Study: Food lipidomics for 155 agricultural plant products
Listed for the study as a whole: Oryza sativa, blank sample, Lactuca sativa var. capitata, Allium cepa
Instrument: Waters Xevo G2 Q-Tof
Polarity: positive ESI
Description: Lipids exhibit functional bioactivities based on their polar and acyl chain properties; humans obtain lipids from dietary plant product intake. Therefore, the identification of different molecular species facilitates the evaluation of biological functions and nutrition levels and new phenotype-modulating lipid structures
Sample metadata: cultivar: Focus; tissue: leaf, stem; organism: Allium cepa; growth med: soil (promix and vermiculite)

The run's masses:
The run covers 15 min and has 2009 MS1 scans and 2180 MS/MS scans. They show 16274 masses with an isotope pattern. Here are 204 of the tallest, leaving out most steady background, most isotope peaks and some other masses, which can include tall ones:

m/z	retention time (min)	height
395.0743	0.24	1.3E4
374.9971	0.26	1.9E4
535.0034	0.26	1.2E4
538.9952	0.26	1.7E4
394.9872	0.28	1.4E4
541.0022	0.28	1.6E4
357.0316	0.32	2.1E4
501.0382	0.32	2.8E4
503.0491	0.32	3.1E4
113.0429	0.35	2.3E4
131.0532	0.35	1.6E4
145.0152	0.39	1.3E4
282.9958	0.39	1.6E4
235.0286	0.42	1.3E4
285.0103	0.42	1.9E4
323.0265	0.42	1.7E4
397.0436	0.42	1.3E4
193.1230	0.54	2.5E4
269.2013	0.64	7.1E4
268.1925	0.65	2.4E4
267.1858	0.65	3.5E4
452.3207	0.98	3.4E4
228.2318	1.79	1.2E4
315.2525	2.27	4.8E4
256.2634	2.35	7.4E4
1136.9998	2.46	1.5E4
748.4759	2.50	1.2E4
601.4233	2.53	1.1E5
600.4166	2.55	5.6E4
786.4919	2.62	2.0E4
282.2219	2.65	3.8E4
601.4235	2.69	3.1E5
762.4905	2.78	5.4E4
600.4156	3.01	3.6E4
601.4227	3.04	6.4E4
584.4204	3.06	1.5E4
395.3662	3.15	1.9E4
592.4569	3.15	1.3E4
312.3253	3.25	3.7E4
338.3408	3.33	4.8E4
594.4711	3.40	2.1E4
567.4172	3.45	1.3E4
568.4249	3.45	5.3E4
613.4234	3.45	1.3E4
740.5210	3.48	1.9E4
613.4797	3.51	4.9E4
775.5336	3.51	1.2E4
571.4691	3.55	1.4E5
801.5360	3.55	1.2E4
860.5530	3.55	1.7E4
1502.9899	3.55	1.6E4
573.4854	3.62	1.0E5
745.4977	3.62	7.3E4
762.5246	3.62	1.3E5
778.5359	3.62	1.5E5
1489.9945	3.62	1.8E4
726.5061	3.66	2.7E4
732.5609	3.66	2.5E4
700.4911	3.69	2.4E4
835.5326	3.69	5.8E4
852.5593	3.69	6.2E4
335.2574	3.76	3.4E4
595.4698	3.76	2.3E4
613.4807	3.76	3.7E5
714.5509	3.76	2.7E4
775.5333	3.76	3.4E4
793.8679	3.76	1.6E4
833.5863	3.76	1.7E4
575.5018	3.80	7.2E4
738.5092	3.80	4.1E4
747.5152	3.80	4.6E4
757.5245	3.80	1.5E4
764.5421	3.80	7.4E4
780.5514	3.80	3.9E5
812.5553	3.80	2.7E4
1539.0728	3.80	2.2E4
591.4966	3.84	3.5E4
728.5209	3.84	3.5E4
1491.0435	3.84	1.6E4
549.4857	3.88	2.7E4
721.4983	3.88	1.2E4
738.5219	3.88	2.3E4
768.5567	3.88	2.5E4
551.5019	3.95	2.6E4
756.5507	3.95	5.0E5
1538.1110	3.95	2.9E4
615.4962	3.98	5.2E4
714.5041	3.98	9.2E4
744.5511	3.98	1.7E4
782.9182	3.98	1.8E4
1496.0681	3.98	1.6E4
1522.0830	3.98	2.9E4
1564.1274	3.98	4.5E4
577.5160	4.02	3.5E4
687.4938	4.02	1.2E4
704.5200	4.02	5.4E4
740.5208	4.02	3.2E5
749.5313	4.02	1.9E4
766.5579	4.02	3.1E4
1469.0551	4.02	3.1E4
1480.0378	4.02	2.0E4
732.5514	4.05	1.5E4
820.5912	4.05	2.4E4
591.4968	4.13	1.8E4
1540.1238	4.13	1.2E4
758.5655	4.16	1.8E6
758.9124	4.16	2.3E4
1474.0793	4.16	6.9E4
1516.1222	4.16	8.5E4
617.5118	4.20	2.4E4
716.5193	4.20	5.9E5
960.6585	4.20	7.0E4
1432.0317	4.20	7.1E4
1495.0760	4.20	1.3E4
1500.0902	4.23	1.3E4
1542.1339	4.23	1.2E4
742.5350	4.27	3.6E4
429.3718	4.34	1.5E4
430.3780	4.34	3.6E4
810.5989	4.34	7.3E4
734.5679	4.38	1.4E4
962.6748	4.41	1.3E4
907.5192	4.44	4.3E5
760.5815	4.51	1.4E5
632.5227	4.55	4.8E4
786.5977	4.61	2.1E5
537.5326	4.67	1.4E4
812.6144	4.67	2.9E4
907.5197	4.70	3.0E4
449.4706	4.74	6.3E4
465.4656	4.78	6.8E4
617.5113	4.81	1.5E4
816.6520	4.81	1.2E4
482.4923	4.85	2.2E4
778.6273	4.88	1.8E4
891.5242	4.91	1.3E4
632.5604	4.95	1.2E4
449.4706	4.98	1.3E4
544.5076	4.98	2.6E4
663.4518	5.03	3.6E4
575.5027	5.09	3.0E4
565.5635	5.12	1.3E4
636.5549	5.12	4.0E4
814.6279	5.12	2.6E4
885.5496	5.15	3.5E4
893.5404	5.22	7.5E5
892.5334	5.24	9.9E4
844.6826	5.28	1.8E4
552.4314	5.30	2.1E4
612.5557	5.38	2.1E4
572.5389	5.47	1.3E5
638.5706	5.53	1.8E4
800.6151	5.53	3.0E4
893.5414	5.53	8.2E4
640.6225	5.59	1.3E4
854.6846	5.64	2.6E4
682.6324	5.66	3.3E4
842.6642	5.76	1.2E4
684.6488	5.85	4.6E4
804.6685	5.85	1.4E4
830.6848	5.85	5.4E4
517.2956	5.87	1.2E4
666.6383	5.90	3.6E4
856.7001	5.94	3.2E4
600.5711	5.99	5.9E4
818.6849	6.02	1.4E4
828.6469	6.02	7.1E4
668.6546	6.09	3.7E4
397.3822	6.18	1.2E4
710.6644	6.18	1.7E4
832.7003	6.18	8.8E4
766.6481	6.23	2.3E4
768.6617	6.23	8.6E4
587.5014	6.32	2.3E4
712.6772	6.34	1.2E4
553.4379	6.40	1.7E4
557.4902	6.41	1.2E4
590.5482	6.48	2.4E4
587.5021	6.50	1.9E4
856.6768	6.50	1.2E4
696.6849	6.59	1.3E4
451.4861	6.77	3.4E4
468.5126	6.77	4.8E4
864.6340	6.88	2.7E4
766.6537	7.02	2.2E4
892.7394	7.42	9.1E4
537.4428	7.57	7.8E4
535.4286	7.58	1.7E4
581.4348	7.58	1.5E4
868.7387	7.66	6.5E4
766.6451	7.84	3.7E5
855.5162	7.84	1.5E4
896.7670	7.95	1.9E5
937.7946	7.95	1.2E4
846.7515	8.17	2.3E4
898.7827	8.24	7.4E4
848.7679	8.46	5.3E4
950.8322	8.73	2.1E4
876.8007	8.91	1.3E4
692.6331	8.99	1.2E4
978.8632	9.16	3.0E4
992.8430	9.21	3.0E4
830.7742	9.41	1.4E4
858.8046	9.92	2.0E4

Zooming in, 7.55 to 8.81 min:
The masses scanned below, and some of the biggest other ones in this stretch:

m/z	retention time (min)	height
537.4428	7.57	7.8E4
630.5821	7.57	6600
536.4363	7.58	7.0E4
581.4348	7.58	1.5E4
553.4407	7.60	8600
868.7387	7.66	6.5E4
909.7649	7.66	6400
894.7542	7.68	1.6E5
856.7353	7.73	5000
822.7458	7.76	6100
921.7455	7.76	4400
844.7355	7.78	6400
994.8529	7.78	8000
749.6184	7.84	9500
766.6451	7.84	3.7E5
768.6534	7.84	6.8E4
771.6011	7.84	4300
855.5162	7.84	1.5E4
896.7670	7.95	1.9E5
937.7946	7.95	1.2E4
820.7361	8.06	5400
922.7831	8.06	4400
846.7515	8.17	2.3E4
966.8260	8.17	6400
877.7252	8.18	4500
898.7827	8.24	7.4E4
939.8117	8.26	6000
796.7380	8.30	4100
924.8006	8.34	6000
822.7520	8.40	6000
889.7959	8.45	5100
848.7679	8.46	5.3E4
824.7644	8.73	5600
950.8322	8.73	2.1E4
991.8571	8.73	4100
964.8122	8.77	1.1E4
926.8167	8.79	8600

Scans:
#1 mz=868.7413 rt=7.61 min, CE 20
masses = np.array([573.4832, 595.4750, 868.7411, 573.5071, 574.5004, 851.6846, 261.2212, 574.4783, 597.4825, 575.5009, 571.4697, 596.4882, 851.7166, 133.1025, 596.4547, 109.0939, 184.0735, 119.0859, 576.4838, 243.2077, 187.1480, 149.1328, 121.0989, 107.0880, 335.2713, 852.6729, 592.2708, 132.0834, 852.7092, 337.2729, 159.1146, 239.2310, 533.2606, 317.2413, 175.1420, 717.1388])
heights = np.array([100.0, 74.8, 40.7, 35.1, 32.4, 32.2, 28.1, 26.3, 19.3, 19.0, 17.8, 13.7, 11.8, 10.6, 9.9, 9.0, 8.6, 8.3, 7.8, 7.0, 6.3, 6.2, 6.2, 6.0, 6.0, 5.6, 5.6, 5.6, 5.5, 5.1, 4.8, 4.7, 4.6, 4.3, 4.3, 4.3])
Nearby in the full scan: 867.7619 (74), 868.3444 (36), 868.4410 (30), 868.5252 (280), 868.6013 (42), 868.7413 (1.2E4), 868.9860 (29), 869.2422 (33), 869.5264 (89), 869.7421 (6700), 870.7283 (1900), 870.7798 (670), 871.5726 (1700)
Losses from the precursor: NH3 to 851.7166. Fragment formulas: 595.4750 C39H63O4+, 575.5009 C37H67O4+, 574.5004 C33H68NO6+, 573.5071 C34H69O6+, 571.4697 C37H63O4+, 261.2212 C18H29O+. The ion is C55H98NO6+. Likely class: Glycerolipids.

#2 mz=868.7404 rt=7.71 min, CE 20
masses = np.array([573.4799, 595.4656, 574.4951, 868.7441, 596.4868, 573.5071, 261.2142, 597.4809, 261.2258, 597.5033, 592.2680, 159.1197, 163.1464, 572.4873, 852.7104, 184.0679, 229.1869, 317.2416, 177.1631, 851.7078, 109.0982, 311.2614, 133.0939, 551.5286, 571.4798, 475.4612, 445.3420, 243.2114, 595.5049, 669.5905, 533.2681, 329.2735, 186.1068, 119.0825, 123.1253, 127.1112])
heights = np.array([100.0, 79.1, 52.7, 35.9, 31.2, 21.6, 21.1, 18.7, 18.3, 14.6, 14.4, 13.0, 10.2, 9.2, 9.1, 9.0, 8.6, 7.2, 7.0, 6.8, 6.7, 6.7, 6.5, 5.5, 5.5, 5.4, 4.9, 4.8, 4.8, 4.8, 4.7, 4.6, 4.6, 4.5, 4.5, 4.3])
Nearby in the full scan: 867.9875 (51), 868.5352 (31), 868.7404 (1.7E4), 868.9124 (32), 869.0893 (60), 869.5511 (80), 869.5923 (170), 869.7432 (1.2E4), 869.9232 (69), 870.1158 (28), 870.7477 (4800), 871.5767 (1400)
The ion is C55H98NO6+. This scan alone may not settle the call.

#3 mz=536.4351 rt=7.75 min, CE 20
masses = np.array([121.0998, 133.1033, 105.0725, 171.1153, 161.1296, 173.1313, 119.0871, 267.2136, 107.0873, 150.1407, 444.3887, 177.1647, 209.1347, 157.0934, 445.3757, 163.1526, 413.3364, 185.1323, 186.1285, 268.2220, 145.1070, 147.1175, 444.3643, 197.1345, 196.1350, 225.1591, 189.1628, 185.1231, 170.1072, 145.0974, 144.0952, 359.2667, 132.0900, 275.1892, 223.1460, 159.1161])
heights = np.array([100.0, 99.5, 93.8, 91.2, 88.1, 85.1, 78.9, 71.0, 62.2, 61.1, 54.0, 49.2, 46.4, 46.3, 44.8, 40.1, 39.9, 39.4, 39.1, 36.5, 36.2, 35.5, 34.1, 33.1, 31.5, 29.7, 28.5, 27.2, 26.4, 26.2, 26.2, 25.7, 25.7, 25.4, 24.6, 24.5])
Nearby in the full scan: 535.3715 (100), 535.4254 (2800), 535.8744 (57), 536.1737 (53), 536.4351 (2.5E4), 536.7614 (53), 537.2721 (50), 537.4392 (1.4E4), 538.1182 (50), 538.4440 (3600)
Losses from the precursor: C3H9NO2 to 445.3757. Fragments with one fitting formula: 147.1175 C11H15+. No confident formula. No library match.

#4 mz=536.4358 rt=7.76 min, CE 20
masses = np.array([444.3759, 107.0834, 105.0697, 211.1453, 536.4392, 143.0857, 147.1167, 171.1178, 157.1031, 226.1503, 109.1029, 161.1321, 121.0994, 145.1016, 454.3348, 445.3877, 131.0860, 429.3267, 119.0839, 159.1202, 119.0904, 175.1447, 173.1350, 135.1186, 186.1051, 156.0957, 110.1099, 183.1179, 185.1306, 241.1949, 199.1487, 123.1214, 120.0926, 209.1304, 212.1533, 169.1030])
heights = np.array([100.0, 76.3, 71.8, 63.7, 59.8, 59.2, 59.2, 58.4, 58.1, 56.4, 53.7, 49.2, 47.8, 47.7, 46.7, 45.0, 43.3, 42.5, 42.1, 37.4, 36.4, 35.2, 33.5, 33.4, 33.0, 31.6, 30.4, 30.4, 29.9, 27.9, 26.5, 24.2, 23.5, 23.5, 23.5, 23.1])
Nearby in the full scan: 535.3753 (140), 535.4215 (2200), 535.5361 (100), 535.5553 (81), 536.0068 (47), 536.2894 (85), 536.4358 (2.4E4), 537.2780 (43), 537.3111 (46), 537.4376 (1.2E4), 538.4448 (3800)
Fragments with one fitting formula: 171.1178 C13H15+, 161.1321 C12H17+, 147.1167 C11H15+, 143.0857 C11H11+, 105.0697 C8H9+. No confident formula. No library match.

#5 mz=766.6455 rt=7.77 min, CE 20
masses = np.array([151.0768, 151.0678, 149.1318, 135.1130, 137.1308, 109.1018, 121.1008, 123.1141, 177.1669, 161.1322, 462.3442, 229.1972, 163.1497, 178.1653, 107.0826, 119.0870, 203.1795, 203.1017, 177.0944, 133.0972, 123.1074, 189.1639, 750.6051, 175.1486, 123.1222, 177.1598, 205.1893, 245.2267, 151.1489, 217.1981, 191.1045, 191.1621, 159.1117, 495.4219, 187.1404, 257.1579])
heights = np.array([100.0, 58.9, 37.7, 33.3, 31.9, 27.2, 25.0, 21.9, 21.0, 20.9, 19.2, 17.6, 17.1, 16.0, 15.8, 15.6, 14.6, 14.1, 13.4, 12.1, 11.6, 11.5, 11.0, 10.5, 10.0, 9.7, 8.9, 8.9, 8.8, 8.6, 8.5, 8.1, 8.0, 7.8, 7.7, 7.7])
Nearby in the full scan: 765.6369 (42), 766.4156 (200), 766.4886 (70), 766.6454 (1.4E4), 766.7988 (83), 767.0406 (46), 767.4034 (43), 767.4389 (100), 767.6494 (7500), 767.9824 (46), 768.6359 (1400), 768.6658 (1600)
Ion formula probably C53H84NO2+. This scan alone may not settle the call.

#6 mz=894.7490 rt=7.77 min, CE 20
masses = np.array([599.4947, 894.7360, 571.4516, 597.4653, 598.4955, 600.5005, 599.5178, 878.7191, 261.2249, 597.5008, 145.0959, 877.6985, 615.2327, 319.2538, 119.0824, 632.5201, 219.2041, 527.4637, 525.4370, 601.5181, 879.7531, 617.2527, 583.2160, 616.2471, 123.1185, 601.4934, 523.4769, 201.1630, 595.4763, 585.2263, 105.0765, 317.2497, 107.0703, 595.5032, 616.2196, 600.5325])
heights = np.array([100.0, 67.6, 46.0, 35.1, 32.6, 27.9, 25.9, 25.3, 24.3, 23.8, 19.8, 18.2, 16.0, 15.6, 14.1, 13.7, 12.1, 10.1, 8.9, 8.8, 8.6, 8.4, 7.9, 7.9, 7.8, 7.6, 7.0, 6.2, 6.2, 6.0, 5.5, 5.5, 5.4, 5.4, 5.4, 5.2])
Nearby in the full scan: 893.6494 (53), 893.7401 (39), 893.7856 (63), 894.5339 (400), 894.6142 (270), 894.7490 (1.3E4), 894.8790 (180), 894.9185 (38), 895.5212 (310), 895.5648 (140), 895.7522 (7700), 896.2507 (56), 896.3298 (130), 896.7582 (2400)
Peaks explained: 878.7191 C56H96NO6+, 601.5181 C39H69O4+, 527.4637 C32H63O5+, 201.1630 C15H21+. Ion formula probably C57H100NO6+.

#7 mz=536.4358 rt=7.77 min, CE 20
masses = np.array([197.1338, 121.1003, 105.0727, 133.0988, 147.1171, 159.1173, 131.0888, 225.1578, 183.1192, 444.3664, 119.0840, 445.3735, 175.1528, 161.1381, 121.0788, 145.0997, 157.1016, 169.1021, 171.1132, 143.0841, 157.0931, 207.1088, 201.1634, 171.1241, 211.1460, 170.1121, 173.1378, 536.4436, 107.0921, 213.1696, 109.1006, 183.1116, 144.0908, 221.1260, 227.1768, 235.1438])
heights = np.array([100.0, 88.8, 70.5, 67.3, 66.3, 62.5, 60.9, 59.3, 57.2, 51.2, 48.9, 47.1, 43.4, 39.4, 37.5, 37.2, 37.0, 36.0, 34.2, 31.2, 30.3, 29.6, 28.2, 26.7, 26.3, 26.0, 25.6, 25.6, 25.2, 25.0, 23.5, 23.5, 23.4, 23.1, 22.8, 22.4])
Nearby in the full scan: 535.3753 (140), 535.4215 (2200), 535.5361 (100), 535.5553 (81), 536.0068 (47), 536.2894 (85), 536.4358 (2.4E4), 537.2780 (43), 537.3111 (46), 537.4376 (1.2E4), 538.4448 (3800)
Losses from the precursor: C3H9NO2 to 445.3735. Fragments with one fitting formula: 169.1021 C13H13+, 159.1173 C12H15+, 157.1016 C12H13+, 147.1171 C11H15+, 109.1006 C8H13+. No confident formula. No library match.

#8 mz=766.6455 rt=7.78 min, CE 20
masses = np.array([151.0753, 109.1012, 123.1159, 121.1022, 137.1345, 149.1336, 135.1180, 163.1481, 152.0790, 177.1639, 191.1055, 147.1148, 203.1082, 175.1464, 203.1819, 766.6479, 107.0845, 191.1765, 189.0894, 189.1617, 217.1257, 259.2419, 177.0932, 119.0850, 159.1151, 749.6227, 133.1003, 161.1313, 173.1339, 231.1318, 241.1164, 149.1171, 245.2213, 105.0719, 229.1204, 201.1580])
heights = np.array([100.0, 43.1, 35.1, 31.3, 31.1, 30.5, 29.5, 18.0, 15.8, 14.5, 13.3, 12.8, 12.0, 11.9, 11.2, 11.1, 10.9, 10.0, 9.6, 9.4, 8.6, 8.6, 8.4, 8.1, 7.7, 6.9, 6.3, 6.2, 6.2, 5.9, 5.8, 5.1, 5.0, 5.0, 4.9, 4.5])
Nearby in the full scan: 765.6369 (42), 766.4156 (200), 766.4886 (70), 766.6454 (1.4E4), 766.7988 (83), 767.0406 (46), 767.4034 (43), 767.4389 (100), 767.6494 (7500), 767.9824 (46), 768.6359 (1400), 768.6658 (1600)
Assigned ions: 151.0753 C9H11O2+, 109.1012 C8H13+. C53H84NO2+; most likely C53H80O2 as [M+NH4]+. No structure assigned.
Possible structures for C53H80O2 [M+NH4]+ (probability): 0.46 Plastoquinone, CC(C)=CCCC(C)=CCCC(C)=CCCC(C)=CCCC(C)=CCCC(C)=CCCC(C)=CCCC(C)=CCCC(C)=CCC1=CC(=O)C(C)=C(C)C1=O | 0.04 CC(C)=CCCC(C)=CCCC(C)=CCCC(C)=CCCC(C)=CCCC=C(C)CCC(C)=CCCC(C)=CCCC(C)=CCC1=CC(=O)C(C)=C(C)C1=O | 0.50 something else

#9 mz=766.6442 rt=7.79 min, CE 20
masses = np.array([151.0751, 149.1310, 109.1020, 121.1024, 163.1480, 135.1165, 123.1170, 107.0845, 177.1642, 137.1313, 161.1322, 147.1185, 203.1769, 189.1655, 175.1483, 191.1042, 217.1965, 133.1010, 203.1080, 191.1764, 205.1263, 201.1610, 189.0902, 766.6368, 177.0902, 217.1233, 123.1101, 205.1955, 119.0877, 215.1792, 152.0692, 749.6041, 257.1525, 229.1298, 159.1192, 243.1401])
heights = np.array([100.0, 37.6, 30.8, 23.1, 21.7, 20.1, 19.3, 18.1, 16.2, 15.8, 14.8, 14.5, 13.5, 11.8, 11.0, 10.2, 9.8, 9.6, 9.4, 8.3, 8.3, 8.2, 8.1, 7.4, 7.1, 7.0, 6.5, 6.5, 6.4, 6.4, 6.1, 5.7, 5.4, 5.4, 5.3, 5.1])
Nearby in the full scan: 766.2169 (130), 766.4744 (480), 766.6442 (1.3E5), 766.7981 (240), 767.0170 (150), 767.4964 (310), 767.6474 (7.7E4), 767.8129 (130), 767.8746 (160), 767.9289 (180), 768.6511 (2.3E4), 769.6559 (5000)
Peaks explained: 151.0751 C9H11O2+, 109.1020 C8H13+. C53H84NO2+; most likely C53H80O2 as [M+NH4]+. No structure assigned.
Possible structures for C53H80O2 [M+NH4]+ (probability): 0.46 Plastoquinone, CC(C)=CCCC(C)=CCCC(C)=CCCC(C)=CCCC(C)=CCCC(C)=CCCC(C)=CCCC(C)=CCCC(C)=CCC1=CC(=O)C(C)=C(C)C1=O | 0.04 CC(C)=CCCC(C)=CCCC(C)=CCCC(C)=CCCC(C)=CCCC=C(C)CCC(C)=CCCC(C)=CCCC(C)=CCC1=CC(=O)C(C)=C(C)C1=O | 0.50 something else

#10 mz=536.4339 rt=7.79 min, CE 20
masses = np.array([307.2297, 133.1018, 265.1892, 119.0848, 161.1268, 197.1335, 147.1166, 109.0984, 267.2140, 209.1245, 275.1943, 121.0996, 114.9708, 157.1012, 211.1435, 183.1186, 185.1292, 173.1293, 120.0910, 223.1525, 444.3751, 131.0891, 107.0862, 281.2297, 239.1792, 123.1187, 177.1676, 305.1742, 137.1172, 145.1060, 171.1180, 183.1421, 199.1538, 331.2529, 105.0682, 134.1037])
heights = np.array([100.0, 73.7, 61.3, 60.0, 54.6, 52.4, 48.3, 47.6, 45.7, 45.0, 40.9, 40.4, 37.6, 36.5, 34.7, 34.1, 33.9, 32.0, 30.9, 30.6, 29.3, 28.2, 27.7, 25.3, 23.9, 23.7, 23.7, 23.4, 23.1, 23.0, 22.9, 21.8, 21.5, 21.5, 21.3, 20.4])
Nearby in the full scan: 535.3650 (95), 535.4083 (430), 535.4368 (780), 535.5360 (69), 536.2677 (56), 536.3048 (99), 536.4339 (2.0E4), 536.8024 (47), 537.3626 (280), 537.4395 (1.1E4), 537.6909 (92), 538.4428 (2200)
Fragments with one fitting formula: 171.1180 C13H15+, 157.1012 C12H13+, 147.1166 C11H15+, 133.1018 C10H13+, 107.0862 C8H11+. No confident formula. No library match.

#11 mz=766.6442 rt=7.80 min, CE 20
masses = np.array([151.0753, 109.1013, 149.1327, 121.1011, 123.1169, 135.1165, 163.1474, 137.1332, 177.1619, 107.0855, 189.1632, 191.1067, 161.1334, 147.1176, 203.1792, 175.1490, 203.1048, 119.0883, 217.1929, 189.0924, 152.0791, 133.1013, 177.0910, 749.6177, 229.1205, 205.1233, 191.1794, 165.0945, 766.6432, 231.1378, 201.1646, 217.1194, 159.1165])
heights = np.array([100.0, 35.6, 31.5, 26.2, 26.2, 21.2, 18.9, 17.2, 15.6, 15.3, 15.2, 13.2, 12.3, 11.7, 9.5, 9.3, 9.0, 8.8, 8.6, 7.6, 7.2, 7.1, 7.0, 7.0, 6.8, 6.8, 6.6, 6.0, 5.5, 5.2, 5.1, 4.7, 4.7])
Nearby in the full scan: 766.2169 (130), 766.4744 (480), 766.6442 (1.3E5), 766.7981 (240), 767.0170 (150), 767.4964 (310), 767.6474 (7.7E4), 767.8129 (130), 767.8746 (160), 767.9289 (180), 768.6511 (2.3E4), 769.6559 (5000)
Peaks explained: 151.0753 C9H11O2+, 149.1327 C11H17+, 135.1165 C10H15+, 123.1169 C9H15+, 121.1011 C9H13+, 109.1013 C8H13+. C53H84NO2+; most likely C53H80O2 as [M+NH4]+. No structure assigned.
Possible structures for C53H80O2 [M+NH4]+ (probability): 0.46 Plastoquinone, CC(C)=CCCC(C)=CCCC(C)=CCCC(C)=CCCC(C)=CCCC(C)=CCCC(C)=CCCC(C)=CCCC(C)=CCC1=CC(=O)C(C)=C(C)C1=O | 0.04 CC(C)=CCCC(C)=CCCC(C)=CCCC(C)=CCCC(C)=CCCC=C(C)CCC(C)=CCCC(C)=CCCC(C)=CCC1=CC(=O)C(C)=C(C)C1=O | 0.50 something else

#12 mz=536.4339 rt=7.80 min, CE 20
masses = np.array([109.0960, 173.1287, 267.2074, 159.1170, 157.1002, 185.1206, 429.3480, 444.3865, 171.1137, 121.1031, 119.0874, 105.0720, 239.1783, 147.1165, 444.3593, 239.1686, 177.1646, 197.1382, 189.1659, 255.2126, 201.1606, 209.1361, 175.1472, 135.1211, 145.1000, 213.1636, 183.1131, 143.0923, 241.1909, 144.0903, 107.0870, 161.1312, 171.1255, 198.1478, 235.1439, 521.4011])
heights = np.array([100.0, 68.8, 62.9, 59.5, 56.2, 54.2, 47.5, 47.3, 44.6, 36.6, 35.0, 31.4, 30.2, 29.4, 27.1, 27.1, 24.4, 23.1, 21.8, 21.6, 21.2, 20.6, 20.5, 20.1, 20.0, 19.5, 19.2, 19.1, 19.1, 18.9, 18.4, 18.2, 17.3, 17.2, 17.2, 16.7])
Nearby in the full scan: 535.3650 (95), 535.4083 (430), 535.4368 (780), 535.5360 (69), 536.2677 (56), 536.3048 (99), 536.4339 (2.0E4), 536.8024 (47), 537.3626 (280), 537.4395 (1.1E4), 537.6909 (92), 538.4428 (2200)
Fragments with one fitting formula: 159.1170 C12H15+, 147.1165 C11H15+. No confident formula. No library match.

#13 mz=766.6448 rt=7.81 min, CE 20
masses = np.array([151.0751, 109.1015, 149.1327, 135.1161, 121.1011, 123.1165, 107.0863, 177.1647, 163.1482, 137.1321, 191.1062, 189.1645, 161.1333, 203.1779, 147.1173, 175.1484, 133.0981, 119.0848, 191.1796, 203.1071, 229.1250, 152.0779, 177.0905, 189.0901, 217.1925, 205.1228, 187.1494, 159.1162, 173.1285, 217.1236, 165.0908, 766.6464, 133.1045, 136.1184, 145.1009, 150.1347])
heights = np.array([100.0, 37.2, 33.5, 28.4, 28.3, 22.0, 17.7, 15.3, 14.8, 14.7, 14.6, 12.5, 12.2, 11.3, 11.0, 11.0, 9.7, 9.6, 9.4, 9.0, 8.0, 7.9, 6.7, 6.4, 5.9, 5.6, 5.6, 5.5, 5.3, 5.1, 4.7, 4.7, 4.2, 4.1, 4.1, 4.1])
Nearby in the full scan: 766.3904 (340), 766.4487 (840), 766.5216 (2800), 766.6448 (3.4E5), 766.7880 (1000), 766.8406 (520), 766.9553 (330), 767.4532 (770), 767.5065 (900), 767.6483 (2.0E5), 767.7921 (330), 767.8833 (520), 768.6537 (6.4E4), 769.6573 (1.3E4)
Fragment formulas: 151.0751 C9H11O2+, 149.1327 C11H17+, 109.1015 C8H13+. C53H84NO2+; most likely C53H80O2 as [M+NH4]+. No structure assigned.
Possible structures for C53H80O2 [M+NH4]+ (probability): 0.46 Plastoquinone, CC(C)=CCCC(C)=CCCC(C)=CCCC(C)=CCCC(C)=CCCC(C)=CCCC(C)=CCCC(C)=CCCC(C)=CCC1=CC(=O)C(C)=C(C)C1=O | 0.04 CC(C)=CCCC(C)=CCCC(C)=CCCC(C)=CCCC(C)=CCCC=C(C)CCC(C)=CCCC(C)=CCCC(C)=CCC1=CC(=O)C(C)=C(C)C1=O | 0.50 something else

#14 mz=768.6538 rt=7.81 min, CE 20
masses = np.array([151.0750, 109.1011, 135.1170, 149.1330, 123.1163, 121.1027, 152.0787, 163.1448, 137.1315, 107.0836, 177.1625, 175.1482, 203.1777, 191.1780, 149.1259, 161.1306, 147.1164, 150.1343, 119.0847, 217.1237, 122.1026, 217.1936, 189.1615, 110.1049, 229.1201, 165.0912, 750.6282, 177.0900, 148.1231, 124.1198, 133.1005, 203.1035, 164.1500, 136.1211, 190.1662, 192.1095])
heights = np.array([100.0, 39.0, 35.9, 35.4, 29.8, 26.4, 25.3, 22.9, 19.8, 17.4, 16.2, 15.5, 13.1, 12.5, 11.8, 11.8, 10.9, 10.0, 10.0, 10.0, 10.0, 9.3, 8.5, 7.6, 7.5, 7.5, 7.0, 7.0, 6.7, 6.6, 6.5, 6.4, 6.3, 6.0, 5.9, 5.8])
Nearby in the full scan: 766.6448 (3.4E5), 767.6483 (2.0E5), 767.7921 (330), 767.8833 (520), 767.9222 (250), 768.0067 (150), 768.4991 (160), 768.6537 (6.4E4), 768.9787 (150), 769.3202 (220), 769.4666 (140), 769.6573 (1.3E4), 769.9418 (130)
C53H84NO2+; most likely C53H80O2 as [M+NH4]+. No structure assigned. The selected precursor is its M+2 isotope peak.

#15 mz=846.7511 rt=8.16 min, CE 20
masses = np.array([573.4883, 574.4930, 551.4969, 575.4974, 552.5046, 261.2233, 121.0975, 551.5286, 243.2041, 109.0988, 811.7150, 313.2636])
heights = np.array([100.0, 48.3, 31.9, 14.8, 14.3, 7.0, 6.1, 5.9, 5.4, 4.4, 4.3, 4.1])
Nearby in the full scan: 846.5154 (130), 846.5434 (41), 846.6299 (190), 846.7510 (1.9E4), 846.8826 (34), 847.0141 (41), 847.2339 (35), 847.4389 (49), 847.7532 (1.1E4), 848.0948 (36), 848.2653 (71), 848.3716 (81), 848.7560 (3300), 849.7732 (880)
Peaks explained: 811.7150 C53H95O5+, 573.4883 C37H65O4+, 261.2233 C18H29O+. C53H100NO6+; most likely C53H96O6 as [M+NH4]+. No structure assigned. Likely class: Glycerolipids.

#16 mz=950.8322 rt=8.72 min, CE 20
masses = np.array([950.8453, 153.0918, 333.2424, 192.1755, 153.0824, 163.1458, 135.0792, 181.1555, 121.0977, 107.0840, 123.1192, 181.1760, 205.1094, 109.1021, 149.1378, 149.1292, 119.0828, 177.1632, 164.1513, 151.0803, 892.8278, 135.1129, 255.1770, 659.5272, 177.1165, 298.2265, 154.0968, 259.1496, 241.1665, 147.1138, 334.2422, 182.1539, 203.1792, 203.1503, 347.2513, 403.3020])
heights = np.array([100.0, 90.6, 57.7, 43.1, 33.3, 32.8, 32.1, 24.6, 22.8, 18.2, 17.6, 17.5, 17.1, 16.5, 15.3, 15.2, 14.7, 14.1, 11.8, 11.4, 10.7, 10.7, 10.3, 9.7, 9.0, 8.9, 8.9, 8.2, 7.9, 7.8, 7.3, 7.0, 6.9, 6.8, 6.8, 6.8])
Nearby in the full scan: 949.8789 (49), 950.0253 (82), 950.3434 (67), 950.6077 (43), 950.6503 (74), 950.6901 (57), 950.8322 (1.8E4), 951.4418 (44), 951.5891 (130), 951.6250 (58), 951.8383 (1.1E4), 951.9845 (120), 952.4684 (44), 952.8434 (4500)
Fragments with one fitting formula: 109.1021 C8H13+. No confident formula. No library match.

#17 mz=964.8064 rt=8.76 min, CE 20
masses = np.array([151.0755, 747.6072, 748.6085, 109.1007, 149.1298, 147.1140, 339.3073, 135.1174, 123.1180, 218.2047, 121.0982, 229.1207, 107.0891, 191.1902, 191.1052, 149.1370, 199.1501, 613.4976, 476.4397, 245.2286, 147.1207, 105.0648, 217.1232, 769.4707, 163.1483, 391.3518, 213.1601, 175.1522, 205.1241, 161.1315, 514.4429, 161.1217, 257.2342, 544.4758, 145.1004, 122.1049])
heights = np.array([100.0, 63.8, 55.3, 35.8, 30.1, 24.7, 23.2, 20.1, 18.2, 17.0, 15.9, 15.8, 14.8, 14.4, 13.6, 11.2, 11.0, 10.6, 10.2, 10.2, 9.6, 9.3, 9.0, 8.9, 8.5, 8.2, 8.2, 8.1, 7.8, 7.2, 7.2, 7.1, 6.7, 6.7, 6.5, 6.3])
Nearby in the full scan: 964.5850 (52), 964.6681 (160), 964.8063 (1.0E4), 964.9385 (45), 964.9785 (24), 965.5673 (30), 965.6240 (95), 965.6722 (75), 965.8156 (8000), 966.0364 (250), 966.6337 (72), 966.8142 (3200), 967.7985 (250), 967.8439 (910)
Fragments with one fitting formula: 163.1483 C12H19+, 135.1174 C10H15+, 123.1180 C9H15+, 109.1007 C8H13+, 105.0648 C3H9N2O2+. No confident formula. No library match.

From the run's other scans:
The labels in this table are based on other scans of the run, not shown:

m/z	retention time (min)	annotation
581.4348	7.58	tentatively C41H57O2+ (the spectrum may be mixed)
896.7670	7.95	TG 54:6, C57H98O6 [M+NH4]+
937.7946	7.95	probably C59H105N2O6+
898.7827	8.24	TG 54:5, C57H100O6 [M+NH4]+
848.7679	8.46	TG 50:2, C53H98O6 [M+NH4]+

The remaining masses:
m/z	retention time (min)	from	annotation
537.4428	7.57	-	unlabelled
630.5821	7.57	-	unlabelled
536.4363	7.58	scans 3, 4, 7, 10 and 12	unlabelled
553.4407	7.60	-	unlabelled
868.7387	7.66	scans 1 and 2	C55H98NO6+
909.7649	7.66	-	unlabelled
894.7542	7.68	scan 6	tentatively C57H100NO6+
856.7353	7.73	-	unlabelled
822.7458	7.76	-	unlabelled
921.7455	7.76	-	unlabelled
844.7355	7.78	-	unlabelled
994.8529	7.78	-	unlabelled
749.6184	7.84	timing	probably [M+H]+ of the molecule that gives 766.6451 (C53H80O2)
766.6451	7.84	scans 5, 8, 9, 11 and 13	probably C53H80O2 [M+NH4]+
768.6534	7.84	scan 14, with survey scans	probably an isotope peak of 766.6451
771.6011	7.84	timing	probably [M+Na]+ of the molecule that gives 766.6451 (C53H80O2)
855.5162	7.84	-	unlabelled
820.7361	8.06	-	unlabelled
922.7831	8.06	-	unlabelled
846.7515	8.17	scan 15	probably C53H96O6 [M+NH4]+
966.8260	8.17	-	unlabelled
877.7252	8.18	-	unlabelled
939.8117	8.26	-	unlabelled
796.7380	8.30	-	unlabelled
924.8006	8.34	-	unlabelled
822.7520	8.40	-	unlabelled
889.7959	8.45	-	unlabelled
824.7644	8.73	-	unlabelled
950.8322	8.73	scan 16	unlabelled
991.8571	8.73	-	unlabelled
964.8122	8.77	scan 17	unlabelled
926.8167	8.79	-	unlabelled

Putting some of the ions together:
- At 7.84 min, 3 masses probably come from one molecule, C53H80O2: 766.6451 [M+NH4]+, 749.6184 [M+H]+ and 771.6011 [M+Na]+.